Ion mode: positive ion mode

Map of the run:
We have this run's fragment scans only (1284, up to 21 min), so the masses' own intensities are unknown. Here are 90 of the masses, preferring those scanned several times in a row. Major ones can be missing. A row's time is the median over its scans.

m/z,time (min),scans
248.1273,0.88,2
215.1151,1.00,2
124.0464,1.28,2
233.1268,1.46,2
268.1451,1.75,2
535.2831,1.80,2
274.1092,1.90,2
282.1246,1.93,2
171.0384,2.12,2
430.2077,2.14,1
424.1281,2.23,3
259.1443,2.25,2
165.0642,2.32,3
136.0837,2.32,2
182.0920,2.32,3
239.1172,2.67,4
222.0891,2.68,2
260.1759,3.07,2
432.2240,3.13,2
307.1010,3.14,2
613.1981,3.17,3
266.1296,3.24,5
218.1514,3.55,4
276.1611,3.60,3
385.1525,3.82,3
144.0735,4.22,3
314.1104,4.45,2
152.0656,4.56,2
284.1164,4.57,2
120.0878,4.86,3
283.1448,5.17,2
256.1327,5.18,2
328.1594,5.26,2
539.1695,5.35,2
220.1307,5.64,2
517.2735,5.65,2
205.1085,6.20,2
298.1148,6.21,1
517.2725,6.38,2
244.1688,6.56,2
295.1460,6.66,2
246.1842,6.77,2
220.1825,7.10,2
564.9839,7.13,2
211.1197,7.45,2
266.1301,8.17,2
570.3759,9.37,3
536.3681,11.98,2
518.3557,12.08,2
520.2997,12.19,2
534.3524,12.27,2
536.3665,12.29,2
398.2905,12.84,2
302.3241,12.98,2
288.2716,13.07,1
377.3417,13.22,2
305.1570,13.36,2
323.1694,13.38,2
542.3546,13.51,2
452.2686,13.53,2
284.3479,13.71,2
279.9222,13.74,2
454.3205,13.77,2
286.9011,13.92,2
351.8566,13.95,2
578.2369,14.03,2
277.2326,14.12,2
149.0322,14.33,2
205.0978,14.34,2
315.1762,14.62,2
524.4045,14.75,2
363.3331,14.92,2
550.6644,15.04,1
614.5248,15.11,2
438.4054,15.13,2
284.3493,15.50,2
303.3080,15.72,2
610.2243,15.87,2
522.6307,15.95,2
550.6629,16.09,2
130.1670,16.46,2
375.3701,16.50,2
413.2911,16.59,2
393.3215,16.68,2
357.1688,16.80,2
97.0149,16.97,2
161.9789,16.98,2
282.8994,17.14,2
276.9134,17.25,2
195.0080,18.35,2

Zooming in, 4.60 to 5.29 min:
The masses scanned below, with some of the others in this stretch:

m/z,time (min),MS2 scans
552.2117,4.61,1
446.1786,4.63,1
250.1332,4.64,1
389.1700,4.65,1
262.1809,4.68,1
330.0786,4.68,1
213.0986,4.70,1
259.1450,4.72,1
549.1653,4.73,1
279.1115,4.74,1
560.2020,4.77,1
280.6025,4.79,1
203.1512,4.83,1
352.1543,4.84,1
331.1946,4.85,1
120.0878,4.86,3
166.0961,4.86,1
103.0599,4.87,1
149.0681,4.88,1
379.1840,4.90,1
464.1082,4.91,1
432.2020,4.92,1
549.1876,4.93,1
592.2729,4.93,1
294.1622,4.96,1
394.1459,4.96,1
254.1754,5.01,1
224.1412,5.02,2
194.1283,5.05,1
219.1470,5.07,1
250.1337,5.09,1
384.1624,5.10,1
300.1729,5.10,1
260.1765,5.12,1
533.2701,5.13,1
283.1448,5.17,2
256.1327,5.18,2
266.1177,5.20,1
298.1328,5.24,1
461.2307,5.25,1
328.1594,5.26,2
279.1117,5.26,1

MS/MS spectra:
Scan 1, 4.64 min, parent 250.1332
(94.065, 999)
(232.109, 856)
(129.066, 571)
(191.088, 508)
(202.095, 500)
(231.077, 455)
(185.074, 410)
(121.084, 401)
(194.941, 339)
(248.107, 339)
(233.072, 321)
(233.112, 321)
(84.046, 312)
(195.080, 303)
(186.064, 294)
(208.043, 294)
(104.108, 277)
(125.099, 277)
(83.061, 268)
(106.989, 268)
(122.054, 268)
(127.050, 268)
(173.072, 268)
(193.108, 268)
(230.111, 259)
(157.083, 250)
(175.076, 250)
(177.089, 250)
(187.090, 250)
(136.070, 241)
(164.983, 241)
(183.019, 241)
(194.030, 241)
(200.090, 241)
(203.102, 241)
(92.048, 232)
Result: Fragments with one fitting formula: 104.108 C5H14NO+, 84.046 C4H6NO+, 83.061 C4H7N2+. Possible markers: 104.108 (choline), 84.046 (glutamate or glutamine fragment). No confident formula. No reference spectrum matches.

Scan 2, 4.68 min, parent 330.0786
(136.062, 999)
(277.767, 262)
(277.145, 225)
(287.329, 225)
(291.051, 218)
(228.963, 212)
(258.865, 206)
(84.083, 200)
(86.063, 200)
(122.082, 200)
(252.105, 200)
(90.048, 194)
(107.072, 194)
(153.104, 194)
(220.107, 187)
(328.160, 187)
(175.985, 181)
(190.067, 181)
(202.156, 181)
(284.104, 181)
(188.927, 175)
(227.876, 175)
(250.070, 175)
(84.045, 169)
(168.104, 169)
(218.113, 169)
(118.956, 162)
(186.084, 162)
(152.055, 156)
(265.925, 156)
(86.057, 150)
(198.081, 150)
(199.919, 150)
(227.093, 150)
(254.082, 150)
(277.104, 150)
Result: Fragments with one fitting formula: 153.104 C8H13N2O+, 84.083 C5H10N+. Possible markers: 84.083 (lysine or pipecolate immonium). No confident formula. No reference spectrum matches.

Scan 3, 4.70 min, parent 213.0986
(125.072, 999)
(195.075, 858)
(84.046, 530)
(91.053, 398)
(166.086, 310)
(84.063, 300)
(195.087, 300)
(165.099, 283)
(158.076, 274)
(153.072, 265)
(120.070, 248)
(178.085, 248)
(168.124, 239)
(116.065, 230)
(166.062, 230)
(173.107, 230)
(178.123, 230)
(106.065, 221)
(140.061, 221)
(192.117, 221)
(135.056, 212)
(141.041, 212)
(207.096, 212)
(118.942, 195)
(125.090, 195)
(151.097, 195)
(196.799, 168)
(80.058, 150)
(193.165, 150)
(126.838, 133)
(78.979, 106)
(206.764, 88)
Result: Mass differences fit H2O to 195.087. Fragments with one fitting formula: 84.046 C4H6NO+. Possible markers: 84.046 (glutamate or glutamine fragment). No confident formula. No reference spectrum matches.

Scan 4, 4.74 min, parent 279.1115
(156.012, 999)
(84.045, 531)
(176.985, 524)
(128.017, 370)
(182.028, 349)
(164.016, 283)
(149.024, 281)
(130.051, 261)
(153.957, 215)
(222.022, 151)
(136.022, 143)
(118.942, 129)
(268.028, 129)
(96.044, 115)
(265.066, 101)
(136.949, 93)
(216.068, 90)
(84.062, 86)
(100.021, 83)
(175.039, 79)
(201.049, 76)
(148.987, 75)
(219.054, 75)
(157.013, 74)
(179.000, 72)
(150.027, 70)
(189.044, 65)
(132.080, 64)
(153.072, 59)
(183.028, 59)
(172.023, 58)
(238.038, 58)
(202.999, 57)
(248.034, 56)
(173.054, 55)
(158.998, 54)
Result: Fragments with one fitting formula: 173.054 C6H9N2O4+, 84.045 C4H6NO+. Possible markers: 84.045 (glutamate or glutamine fragment). No confident formula. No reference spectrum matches.

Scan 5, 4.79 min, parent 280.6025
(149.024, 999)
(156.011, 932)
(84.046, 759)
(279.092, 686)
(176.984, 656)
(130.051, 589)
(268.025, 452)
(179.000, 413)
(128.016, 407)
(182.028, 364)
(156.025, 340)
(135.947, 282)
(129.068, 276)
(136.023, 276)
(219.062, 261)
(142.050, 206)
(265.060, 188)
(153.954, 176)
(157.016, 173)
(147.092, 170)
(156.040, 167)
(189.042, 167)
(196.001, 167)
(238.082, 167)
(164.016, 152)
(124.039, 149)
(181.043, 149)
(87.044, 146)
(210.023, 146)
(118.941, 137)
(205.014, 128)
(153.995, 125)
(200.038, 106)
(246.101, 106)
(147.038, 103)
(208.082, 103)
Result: No confident formula. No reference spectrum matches.

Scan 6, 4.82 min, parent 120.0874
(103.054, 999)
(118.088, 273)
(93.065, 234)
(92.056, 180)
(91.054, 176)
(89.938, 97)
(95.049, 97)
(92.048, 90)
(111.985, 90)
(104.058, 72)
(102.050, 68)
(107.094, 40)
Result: Mass differences fit C2H4 to 92.056. No confident formula. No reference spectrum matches.

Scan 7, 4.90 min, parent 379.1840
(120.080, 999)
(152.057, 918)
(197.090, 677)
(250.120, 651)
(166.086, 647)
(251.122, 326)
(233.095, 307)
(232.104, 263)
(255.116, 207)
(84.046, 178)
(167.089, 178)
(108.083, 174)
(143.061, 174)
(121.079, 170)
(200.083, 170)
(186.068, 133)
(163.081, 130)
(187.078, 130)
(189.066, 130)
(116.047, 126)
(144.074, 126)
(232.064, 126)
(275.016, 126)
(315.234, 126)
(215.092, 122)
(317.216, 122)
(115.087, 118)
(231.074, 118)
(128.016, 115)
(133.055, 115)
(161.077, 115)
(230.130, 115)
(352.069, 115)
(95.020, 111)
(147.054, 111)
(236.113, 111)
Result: Fragments with one fitting formula: 115.087 C5H11N2O+, 84.046 C4H6NO+. Possible markers: 84.046 (glutamate or glutamine fragment). No confident formula. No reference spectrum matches.

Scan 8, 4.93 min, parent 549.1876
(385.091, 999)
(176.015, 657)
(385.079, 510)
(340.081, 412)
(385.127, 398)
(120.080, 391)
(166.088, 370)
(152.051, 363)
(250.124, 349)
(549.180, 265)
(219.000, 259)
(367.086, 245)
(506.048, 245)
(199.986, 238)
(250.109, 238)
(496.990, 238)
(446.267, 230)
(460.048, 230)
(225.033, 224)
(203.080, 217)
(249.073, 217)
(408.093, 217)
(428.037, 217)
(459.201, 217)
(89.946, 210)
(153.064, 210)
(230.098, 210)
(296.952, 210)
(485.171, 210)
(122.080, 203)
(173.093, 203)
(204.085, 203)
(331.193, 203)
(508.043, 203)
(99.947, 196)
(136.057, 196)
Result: Mass differences fit CH2O2 + H2O to 485.171. Fragments with one fitting formula: 122.080 C4H12NO3+. No confident formula. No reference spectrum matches.

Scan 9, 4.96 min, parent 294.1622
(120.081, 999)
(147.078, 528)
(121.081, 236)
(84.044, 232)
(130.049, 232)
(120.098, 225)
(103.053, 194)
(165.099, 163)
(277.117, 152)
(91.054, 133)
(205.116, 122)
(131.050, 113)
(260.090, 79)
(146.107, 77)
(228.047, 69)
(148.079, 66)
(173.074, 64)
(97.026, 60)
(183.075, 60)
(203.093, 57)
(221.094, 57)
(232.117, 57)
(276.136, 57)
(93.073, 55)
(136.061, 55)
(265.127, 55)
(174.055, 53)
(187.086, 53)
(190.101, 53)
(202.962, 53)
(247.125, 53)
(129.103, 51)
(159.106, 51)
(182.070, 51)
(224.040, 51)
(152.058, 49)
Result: Best ion formula, uncertain: C18H20N3O+.
Assigned peaks: m/z 247.125 C17H15N2+ (CH5NO lost); m/z 187.086 C11H11N2O+ (C7H9N lost); m/z 182.070 C11H8N3+ (C7H12O lost); m/z 129.103 C6H13N2O+ (C12H7N lost); m/z 120.081 C8H10N+ (C10H10N2O lost); m/z 103.053 C8H7+ (C10H13N3O lost); m/z 91.054 C7H7+; m/z 84.044 C4H6NO+

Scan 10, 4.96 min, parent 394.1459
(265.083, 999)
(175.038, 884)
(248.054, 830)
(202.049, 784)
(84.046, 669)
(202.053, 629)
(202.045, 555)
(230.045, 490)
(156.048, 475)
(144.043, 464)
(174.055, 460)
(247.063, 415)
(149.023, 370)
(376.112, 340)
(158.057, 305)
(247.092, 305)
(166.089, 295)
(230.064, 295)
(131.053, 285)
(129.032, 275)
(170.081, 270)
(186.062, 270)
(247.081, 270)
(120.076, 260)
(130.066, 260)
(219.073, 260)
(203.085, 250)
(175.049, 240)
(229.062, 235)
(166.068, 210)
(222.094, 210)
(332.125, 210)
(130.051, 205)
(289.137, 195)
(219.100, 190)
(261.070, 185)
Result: Fragments with one fitting formula: 84.046 C4H6NO+. Possible markers: 84.046 (glutamate or glutamine fragment). Ranked ion formulas (unconfirmed): C18H24N3O5S+ 0.26. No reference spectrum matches.

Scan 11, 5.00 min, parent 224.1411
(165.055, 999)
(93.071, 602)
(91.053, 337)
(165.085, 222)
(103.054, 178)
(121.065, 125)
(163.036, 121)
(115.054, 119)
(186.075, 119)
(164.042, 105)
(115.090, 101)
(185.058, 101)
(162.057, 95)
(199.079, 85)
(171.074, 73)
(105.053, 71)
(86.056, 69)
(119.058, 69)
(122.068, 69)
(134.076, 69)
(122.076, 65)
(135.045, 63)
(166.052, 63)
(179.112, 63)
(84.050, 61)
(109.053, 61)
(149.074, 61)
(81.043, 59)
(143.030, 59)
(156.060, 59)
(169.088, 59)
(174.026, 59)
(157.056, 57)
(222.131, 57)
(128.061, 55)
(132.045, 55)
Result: Fragments with one fitting formula: 93.071 C7H9+. Ranked ion formulas (unconfirmed): C11H18N3O2+ 0.11. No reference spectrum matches.

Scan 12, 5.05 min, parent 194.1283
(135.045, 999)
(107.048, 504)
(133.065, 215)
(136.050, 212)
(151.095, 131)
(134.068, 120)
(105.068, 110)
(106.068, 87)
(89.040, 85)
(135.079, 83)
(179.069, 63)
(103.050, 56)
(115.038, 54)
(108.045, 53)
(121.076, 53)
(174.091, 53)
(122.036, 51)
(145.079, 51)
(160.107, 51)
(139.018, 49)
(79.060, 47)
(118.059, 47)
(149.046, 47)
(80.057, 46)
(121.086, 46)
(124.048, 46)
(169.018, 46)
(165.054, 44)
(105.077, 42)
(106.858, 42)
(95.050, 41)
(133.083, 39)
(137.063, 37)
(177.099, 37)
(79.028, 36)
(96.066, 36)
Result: Composition C10H16N3O+; not identified further. A better scan would help confirm this.

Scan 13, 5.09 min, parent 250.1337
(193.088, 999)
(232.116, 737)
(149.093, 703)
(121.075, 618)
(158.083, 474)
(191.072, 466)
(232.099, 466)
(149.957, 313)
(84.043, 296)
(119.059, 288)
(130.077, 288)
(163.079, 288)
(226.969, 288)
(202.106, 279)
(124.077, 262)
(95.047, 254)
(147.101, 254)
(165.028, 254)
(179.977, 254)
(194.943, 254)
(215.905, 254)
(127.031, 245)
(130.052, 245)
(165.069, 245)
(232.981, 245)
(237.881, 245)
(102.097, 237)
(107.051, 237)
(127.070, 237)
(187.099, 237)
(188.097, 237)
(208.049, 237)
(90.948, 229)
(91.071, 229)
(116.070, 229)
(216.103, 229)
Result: Fragments with one fitting formula: 116.070 C5H10NO2+. No confident formula. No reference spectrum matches.

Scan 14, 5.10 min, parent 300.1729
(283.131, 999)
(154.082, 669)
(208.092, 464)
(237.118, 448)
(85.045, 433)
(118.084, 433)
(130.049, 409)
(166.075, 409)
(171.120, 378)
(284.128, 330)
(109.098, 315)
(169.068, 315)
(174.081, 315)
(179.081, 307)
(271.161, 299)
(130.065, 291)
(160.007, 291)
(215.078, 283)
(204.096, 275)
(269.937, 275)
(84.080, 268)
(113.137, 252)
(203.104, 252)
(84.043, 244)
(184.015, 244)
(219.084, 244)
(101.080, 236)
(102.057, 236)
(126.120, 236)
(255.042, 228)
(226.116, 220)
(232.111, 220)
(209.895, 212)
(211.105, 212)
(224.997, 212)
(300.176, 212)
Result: Best ion formula, uncertain: C17H22N3O2+. This ion alone may not settle the call. Much of the strong signal is not assigned to this ion.

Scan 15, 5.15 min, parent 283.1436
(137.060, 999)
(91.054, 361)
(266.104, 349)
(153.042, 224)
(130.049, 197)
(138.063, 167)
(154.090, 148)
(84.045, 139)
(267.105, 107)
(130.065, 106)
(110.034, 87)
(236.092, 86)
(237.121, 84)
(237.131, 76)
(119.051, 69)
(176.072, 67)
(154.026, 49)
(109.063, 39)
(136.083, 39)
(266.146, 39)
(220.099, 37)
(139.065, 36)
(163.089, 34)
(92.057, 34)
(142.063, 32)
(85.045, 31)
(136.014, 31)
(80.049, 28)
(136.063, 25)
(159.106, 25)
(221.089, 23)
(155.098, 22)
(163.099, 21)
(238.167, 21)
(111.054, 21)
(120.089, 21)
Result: Likely formula C17H18N2O2 ([M+H]+, ion C17H19N2O2+). A better scan would help confirm this.
Assigned peaks: m/z 176.072 C10H10NO2+ (C7H9N lost); m/z 137.060 C8H9O2+ (C9H10N2 lost); m/z 130.065 C9H8N+ (C8H11NO2 lost); m/z 119.051 C8H7O+ (C9H12N2O lost); m/z 91.054 C7H7+ (C10H12N2O2 lost); m/z 84.045 C4H6NO+ (C13H13NO lost)

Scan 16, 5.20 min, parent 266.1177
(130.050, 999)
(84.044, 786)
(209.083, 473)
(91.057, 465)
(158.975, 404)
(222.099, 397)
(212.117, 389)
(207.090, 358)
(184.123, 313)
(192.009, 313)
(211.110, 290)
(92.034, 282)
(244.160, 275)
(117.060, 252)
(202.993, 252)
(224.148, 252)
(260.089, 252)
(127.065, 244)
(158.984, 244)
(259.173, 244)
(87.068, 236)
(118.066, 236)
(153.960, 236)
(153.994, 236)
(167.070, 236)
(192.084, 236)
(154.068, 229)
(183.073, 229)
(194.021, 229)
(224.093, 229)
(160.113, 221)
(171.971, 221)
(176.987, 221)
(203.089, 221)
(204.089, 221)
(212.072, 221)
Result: Best ion formula, uncertain: C17H16NO2+. This ion alone may not settle the call. Much of the strong signal is not assigned to this ion.

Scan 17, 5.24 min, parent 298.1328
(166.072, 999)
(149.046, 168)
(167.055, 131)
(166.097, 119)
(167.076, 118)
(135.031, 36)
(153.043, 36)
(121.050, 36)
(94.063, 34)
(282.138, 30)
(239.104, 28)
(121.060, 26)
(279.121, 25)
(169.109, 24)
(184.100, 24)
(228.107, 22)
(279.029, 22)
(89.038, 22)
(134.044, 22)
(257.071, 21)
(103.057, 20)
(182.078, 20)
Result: No confident formula. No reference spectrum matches.

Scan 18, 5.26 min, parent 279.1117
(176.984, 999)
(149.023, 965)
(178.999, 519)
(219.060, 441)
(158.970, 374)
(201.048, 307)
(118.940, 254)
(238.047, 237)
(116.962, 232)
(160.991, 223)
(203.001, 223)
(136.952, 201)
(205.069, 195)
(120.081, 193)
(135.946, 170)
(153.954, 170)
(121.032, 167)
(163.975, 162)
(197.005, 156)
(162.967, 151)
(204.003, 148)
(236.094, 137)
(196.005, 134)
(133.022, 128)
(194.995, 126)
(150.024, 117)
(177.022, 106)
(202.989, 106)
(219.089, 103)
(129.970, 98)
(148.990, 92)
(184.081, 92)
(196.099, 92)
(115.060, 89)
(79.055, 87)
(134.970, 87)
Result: Mass differences fit C2H4O2 to 219.089. Fragments with one fitting formula: 79.055 C6H7+. No confident formula. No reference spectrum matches.

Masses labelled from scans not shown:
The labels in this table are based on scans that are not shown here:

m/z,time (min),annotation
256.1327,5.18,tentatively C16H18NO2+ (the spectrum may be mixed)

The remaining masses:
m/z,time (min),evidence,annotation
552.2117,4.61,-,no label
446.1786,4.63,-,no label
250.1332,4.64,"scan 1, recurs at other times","no label (perhaps background, or a peak's tail)"
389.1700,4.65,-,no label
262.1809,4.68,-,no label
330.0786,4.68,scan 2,no label
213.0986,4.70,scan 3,no label
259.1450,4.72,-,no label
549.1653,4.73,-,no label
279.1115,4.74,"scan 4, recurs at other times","no label (perhaps background, or a peak's tail)"
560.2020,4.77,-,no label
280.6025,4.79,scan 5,no label
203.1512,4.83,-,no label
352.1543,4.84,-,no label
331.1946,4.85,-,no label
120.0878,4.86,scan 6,no label
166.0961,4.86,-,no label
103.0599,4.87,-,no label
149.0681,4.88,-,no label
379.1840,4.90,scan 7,no label
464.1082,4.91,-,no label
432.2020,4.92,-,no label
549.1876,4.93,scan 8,no label
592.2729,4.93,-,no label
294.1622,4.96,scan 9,tentatively C18H20N3O+
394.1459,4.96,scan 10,no label
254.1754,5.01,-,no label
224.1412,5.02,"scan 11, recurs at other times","no label (perhaps background, or a peak's tail)"
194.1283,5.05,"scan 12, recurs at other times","probably C10H16N3O+ (perhaps background, or a peak's tail)"
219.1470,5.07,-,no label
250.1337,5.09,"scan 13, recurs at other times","no label (perhaps background, or a peak's tail)"
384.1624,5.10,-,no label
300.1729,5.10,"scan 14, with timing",probably [M+NH4]+ of the molecule that gives 283.1448 (C17H18N2O2)
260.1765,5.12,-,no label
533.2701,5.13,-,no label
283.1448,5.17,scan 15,probably C17H18N2O2 [M+H]+
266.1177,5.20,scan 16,tentatively C17H16NO2+ (the spectrum may be mixed)
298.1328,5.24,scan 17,no label
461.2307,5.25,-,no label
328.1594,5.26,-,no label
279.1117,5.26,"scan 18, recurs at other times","no label (perhaps background, or a peak's tail)"

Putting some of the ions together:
- At 5.17 min, 2 masses probably come from one molecule, C17H18N2O2: 283.1448 [M+H]+ and 300.1729 [M+NH4]+.